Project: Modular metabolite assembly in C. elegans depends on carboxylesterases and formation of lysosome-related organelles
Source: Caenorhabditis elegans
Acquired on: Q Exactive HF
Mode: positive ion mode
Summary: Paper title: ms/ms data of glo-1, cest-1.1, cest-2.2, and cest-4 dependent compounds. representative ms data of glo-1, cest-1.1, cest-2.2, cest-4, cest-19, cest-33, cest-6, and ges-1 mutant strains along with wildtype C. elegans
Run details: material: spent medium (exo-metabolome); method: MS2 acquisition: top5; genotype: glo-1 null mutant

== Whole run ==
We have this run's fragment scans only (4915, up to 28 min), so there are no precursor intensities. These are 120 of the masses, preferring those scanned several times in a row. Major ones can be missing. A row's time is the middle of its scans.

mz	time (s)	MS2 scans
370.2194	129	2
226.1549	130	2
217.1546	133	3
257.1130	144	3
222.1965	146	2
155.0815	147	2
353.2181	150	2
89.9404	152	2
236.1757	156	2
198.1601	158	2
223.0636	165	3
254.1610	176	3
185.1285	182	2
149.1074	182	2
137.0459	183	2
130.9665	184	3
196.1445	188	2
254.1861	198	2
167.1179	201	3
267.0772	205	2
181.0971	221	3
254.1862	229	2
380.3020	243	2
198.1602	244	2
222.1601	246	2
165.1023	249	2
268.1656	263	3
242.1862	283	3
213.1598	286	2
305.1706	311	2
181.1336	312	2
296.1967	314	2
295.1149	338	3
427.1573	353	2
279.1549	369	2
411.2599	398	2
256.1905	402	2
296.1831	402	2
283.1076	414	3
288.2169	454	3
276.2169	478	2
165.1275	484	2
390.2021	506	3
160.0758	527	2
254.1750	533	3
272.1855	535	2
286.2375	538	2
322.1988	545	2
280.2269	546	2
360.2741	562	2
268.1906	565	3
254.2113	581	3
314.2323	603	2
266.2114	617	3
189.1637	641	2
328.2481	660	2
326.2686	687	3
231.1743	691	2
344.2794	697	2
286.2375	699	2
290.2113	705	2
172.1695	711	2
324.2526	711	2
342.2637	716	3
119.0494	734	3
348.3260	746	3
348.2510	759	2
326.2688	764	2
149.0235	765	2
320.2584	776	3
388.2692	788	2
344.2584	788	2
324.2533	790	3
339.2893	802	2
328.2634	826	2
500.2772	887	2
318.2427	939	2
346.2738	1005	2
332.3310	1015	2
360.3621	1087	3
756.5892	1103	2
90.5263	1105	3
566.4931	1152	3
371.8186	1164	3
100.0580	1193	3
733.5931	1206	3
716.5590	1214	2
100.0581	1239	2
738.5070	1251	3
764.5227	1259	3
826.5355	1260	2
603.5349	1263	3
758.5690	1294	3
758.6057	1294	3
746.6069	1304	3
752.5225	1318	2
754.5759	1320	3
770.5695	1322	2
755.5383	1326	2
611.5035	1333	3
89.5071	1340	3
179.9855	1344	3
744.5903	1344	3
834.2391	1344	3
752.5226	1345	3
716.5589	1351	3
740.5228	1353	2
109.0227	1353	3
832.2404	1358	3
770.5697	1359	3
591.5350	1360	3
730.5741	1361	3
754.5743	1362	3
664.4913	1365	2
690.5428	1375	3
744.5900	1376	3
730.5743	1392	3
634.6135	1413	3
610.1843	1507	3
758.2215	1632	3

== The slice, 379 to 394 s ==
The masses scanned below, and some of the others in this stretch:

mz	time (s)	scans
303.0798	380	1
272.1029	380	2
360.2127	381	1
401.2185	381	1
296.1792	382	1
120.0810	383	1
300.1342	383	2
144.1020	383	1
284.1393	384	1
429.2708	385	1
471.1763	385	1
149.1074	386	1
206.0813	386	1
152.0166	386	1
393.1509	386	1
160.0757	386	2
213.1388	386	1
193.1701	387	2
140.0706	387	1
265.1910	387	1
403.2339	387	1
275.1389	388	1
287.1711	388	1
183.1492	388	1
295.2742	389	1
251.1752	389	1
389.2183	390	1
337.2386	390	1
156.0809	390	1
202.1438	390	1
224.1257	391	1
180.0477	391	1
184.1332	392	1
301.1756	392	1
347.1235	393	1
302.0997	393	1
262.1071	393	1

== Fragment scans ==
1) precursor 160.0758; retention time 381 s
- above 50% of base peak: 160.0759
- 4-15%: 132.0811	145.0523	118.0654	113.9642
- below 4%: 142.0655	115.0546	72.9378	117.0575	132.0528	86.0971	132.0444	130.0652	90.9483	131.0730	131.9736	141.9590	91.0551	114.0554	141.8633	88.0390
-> C10H10NO+; most likely C10H9NO as [M+H]+. No structure assigned.
Peak assignments:
  91.0551 C7H7+ (loss of C3H3NO)
  115.0546 C9H7+ (loss of CH3NO)
  117.0575 C8H7N+•
  118.0654 C8H8N+ (loss of C2H2O)
  130.0652 C9H8N+ (loss of CH2O)
  132.0444 C8H6NO+ (loss of C2H4)
  132.0811 C9H10N+ (loss of CO)
  142.0655 C10H8N+ (loss of H2O)
  145.0523 C9H7NO+•
  160.0759 precursor

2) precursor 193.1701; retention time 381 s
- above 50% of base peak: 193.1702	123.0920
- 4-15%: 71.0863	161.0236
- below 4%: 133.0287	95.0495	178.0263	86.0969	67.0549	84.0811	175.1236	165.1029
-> Composition C12H21N2+; not identified further.
Peak assignments:
  71.0863 C5H11+ (loss of C7H10N2)
  123.0920 C7H11N2+ (loss of C5H10)
  193.1702 precursor

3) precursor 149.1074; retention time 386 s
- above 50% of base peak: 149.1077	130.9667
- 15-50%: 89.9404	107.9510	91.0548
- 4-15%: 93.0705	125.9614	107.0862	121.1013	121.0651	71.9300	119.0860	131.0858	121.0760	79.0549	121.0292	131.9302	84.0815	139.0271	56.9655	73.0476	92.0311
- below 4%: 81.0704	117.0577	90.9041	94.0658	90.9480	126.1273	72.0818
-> Composition C9H13N2+; not identified further. May be an in-source fragment.

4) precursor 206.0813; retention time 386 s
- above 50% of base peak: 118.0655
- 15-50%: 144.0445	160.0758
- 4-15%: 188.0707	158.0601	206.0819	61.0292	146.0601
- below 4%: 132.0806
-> Tentatively 1-(3-indolyl)-2R,3-dihydroxypropan-1-one, O=C(c1c[nH]c2ccccc12)C(O)CO (C11H11NO3, [M+H]+).
Structure candidates for C11H11NO3 [M+H]+, most likely first:
  1-(3-indolyl)-2R,3-dihydroxypropan-1-one, O=C(c1c[nH]c2ccccc12)C(O)CO (0.70)
  none of these (0.30)
Peak assignments:
  61.0292 C2H5O2+ (loss of C9H7NO)
  118.0655 C8H8N+ (loss of C3H4O3)
  144.0445 C9H6NO+ (loss of C2H6O2)
  146.0601 C9H8NO+ (loss of C2H4O2)
  158.0601 C10H8NO+ (loss of CH4O2)
  160.0758 C10H10NO+ (loss of CH2O2)
  188.0707 C11H10NO2+ (loss of H2O)
  206.0819 precursor

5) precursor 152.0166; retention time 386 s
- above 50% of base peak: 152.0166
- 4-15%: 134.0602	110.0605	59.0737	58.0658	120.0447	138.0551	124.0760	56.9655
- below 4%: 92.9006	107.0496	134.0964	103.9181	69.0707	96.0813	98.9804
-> Unassigned.

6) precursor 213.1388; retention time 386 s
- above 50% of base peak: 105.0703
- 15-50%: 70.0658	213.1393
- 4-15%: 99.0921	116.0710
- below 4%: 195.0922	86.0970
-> Composition C14H17N2+; not identified further.
Structure candidates for C14H17N2 [M]+, most likely first:
  4-methyl-1-[(3-methylphenyl)methyl]pyridin-1-ium-2-amine, Cc1cccc(C[n+]2ccc(C)cc2N)c1 (0.13)
  3-methyl-1-[(3-methylphenyl)methyl]pyridin-1-ium-2-amine, Cc1cccc(C[n+]2cccc(C)c2N)c1 (0.10)
  5-methyl-1-[(3-methylphenyl)methyl]pyridin-1-ium-2-amine, Cc1cccc(C[n+]2cc(C)ccc2N)c1 (0.08)
  none of these (0.69)
Peak assignments:
  70.0658 C4H8N+ (loss of C10H9N)
  99.0921 C5H11N2+ (loss of C9H6)
  105.0703 C8H9+ (loss of C6H8N2)
  213.1393 precursor

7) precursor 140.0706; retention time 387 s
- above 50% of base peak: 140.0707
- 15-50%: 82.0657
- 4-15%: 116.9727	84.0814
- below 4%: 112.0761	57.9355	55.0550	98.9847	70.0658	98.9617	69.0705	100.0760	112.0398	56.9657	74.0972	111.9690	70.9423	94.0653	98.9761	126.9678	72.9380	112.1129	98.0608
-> C7H10NO2+; most likely C7H9NO2 as [M+H]+. No structure assigned.
Peak assignments:
  55.0550 C4H7+ (loss of C3H3NO2)
  70.0658 C4H8N+ (loss of C3H2O2)
  82.0657 C5H8N+ (loss of C2H2O2)
  84.0814 C5H10N+ (loss of C2O2)
  112.0761 C6H10NO+ (loss of CO)
  140.0707 precursor

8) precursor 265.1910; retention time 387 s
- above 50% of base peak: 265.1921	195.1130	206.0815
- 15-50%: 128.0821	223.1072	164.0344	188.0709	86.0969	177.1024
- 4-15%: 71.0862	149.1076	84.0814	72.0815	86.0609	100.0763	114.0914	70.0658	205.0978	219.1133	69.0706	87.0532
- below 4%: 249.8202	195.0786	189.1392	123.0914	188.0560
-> Ion formula probably C15H25N2O2+.

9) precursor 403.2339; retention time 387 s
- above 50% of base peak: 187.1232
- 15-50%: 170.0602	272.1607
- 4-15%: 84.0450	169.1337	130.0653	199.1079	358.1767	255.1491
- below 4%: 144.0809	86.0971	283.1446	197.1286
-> C21H31N4O4+; most likely C21H30N4O4 as [M+H]+. No structure assigned.
Structure candidates for C21H30N4O4 [M+H]+, most likely first:
  CC(C)CC(NC(=O)C(Cc1c[nH]c2ccccc12)N(C)C)C(=O)NCC(=O)O (in silico) (0.12)
  none of these (0.88)
Peak assignments:
  84.0450 C4H6NO+
  130.0653 C9H8N+
  169.1337 C9H17N2O+
  170.0602 C11H8NO+
  187.1232 C12H15N2+
  199.1079 C9H15N2O3+
  272.1607 C12H22N3O4+ (loss of C9H9N)
  358.1767 C19H24N3O4+ (loss of C2H7N)

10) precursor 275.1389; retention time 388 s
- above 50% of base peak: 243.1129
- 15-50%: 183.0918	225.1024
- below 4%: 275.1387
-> C15H19N2O3+; most likely C15H18N2O3 as [M+H]+. No structure assigned.
Peak assignments:
  183.0918 C12H11N2+ (loss of C3H8O3)
  225.1024 C14H13N2O+
  243.1129 C14H15N2O2+ (loss of CH4O)
  275.1387 precursor

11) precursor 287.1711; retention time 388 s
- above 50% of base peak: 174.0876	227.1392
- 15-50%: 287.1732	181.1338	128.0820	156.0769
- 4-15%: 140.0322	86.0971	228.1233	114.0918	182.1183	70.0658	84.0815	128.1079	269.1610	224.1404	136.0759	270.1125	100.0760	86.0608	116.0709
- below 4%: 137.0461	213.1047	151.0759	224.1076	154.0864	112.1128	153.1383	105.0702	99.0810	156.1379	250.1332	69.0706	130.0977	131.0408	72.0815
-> C12H23N4O4+; most likely C12H22N4O4 as [M+H]+. No structure assigned.
Peak assignments:
  70.0658 C4H8N+
  84.0815 C5H10N+
  86.0608 C4H8NO+
  86.0971 C5H12N+
  100.0760 C5H10NO+ (loss of C7H13N3O3)
  114.0918 C6H12NO+ (loss of C6H11N3O3)
  116.0709 C5H10NO2+ (loss of C7H13N3O2)
  128.0820 C5H10N3O+ (loss of C7H13NO3)
  128.1079 C7H14NO+ (loss of C5H9N3O3)
  136.0759 C8H10NO+ (loss of C4H13N3O3)
  156.0769 C6H10N3O2+ (loss of C6H13NO2)
  174.0876 C6H12N3O3+ (loss of C6H11NO)
  181.1338 C10H17N2O+ (loss of C2H6N2O3)
  182.1183 C10H16NO2+ (loss of C2H7N3O2)
  224.1404 C11H18N3O2+ (loss of CH5NO2)
  227.1392 C11H19N2O3+ (loss of CH4N2O)
  228.1233 C11H18NO4+ (loss of CH5N3)
  269.1610 C12H21N4O3+ (loss of H2O)
  287.1732 precursor

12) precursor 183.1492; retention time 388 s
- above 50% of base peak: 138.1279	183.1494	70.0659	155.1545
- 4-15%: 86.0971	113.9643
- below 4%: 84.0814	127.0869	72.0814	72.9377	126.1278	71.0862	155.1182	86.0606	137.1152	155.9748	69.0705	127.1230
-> C10H19N2O+; most likely C10H18N2O as [M+H]+. No structure assigned.
Peak assignments:
  70.0659 C4H8N+ (loss of C6H11NO)
  86.0971 C5H12N+ (loss of C5H7NO)
  138.1279 C9H16N+ (loss of CH3NO)
  155.1545 C9H19N2+ (loss of CO)
  183.1494 precursor

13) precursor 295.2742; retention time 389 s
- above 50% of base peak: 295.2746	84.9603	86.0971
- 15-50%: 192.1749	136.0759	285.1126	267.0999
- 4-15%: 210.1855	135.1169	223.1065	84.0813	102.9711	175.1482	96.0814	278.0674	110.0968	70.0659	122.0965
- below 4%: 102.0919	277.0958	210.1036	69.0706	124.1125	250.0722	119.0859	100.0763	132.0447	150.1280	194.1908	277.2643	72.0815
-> Ion formula probably C18H35N2O+. A better scan would help confirm this.
Peak assignments:
  70.0659 C4H8N+
  84.0813 C5H10N+
  86.0971 C5H12N+
  96.0814 C6H10N+ (loss of C12H25NO)
  102.0919 C5H12NO+ (loss of C13H23N)
  110.0968 C7H12N+ (loss of C11H23NO)
  122.0965 C8H12N+ (loss of C10H23NO)
  135.1169 C10H15+ (loss of C8H20N2O)
  136.0759 C8H10NO+
  192.1749 C13H22N+ (loss of C5H13NO)
  210.1855 C13H24NO+ (loss of C5H11N)
  295.2746 precursor

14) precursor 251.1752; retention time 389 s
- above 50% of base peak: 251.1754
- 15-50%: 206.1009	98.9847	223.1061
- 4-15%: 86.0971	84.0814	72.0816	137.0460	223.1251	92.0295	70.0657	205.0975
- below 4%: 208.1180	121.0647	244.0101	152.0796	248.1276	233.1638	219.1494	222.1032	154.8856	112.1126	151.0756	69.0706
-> Ion formula probably C14H23N2O2+.

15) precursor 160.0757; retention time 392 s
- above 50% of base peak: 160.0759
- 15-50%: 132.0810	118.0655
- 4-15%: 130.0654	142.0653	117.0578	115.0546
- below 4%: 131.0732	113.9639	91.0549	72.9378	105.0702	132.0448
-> Level 2: Indole-3-acetaldehyde | C10H9NO | [M+H]+ | O=CCc1c[nH]c2ccccc12.
Peak assignments:
  91.0549 C7H7+ (loss of C3H3NO)
  105.0702 C8H9+ (loss of C2HNO)
  115.0546 C9H7+ (loss of CH3NO)
  117.0578 C8H7N+•
  118.0655 C8H8N+ (loss of C2H2O)
  130.0654 C9H8N+ indolylmethyl (quinolinium)
  131.0732 C9H9N+•
  132.0810 C9H10N+ (loss of CO)
  142.0653 C10H8N+ (loss of H2O)
  160.0759 precursor

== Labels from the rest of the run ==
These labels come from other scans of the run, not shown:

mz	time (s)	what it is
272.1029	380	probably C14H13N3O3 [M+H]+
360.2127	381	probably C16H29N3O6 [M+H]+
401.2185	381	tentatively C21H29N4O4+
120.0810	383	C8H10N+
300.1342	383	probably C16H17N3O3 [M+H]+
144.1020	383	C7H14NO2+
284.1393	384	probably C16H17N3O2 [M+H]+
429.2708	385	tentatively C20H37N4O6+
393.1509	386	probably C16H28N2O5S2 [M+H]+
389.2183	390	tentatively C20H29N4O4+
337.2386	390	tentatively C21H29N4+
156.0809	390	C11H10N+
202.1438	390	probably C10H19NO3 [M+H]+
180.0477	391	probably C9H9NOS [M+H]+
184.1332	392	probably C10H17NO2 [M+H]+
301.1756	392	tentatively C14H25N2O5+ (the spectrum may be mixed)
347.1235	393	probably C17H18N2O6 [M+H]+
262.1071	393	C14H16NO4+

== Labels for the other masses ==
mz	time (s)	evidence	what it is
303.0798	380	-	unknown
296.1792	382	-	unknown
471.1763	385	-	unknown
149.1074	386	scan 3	probably C9H13N2+
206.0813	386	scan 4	tentatively 1-(3-indolyl)-2R,3-dihydroxypropan-1-one, C11H11NO3 [M+H]+
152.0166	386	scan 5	unknown
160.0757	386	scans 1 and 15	putatively Indole-3-acetaldehyde, C10H9NO [M+H]+
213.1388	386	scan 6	C14H17N2+
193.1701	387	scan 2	C12H21N2+
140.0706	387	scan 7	probably C7H9NO2 [M+H]+
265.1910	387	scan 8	tentatively C15H25N2O2+
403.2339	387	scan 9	probably C21H30N4O4 [M+H]+
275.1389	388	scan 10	probably C15H18N2O3 [M+H]+
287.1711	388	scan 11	probably C12H22N4O4 [M+H]+
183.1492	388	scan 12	probably C10H18N2O [M+H]+
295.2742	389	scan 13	tentatively C18H35N2O+
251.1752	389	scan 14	tentatively C14H23N2O2+
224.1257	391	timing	probably [M+Na]+ of the molecule that gives 202.1438 (C10H19NO3)
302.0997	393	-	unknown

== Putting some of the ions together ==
- At 390 s, 2 masses probably come from one molecule, C10H19NO3: 202.1438 [M+H]+ and 224.1257 [M+Na]+.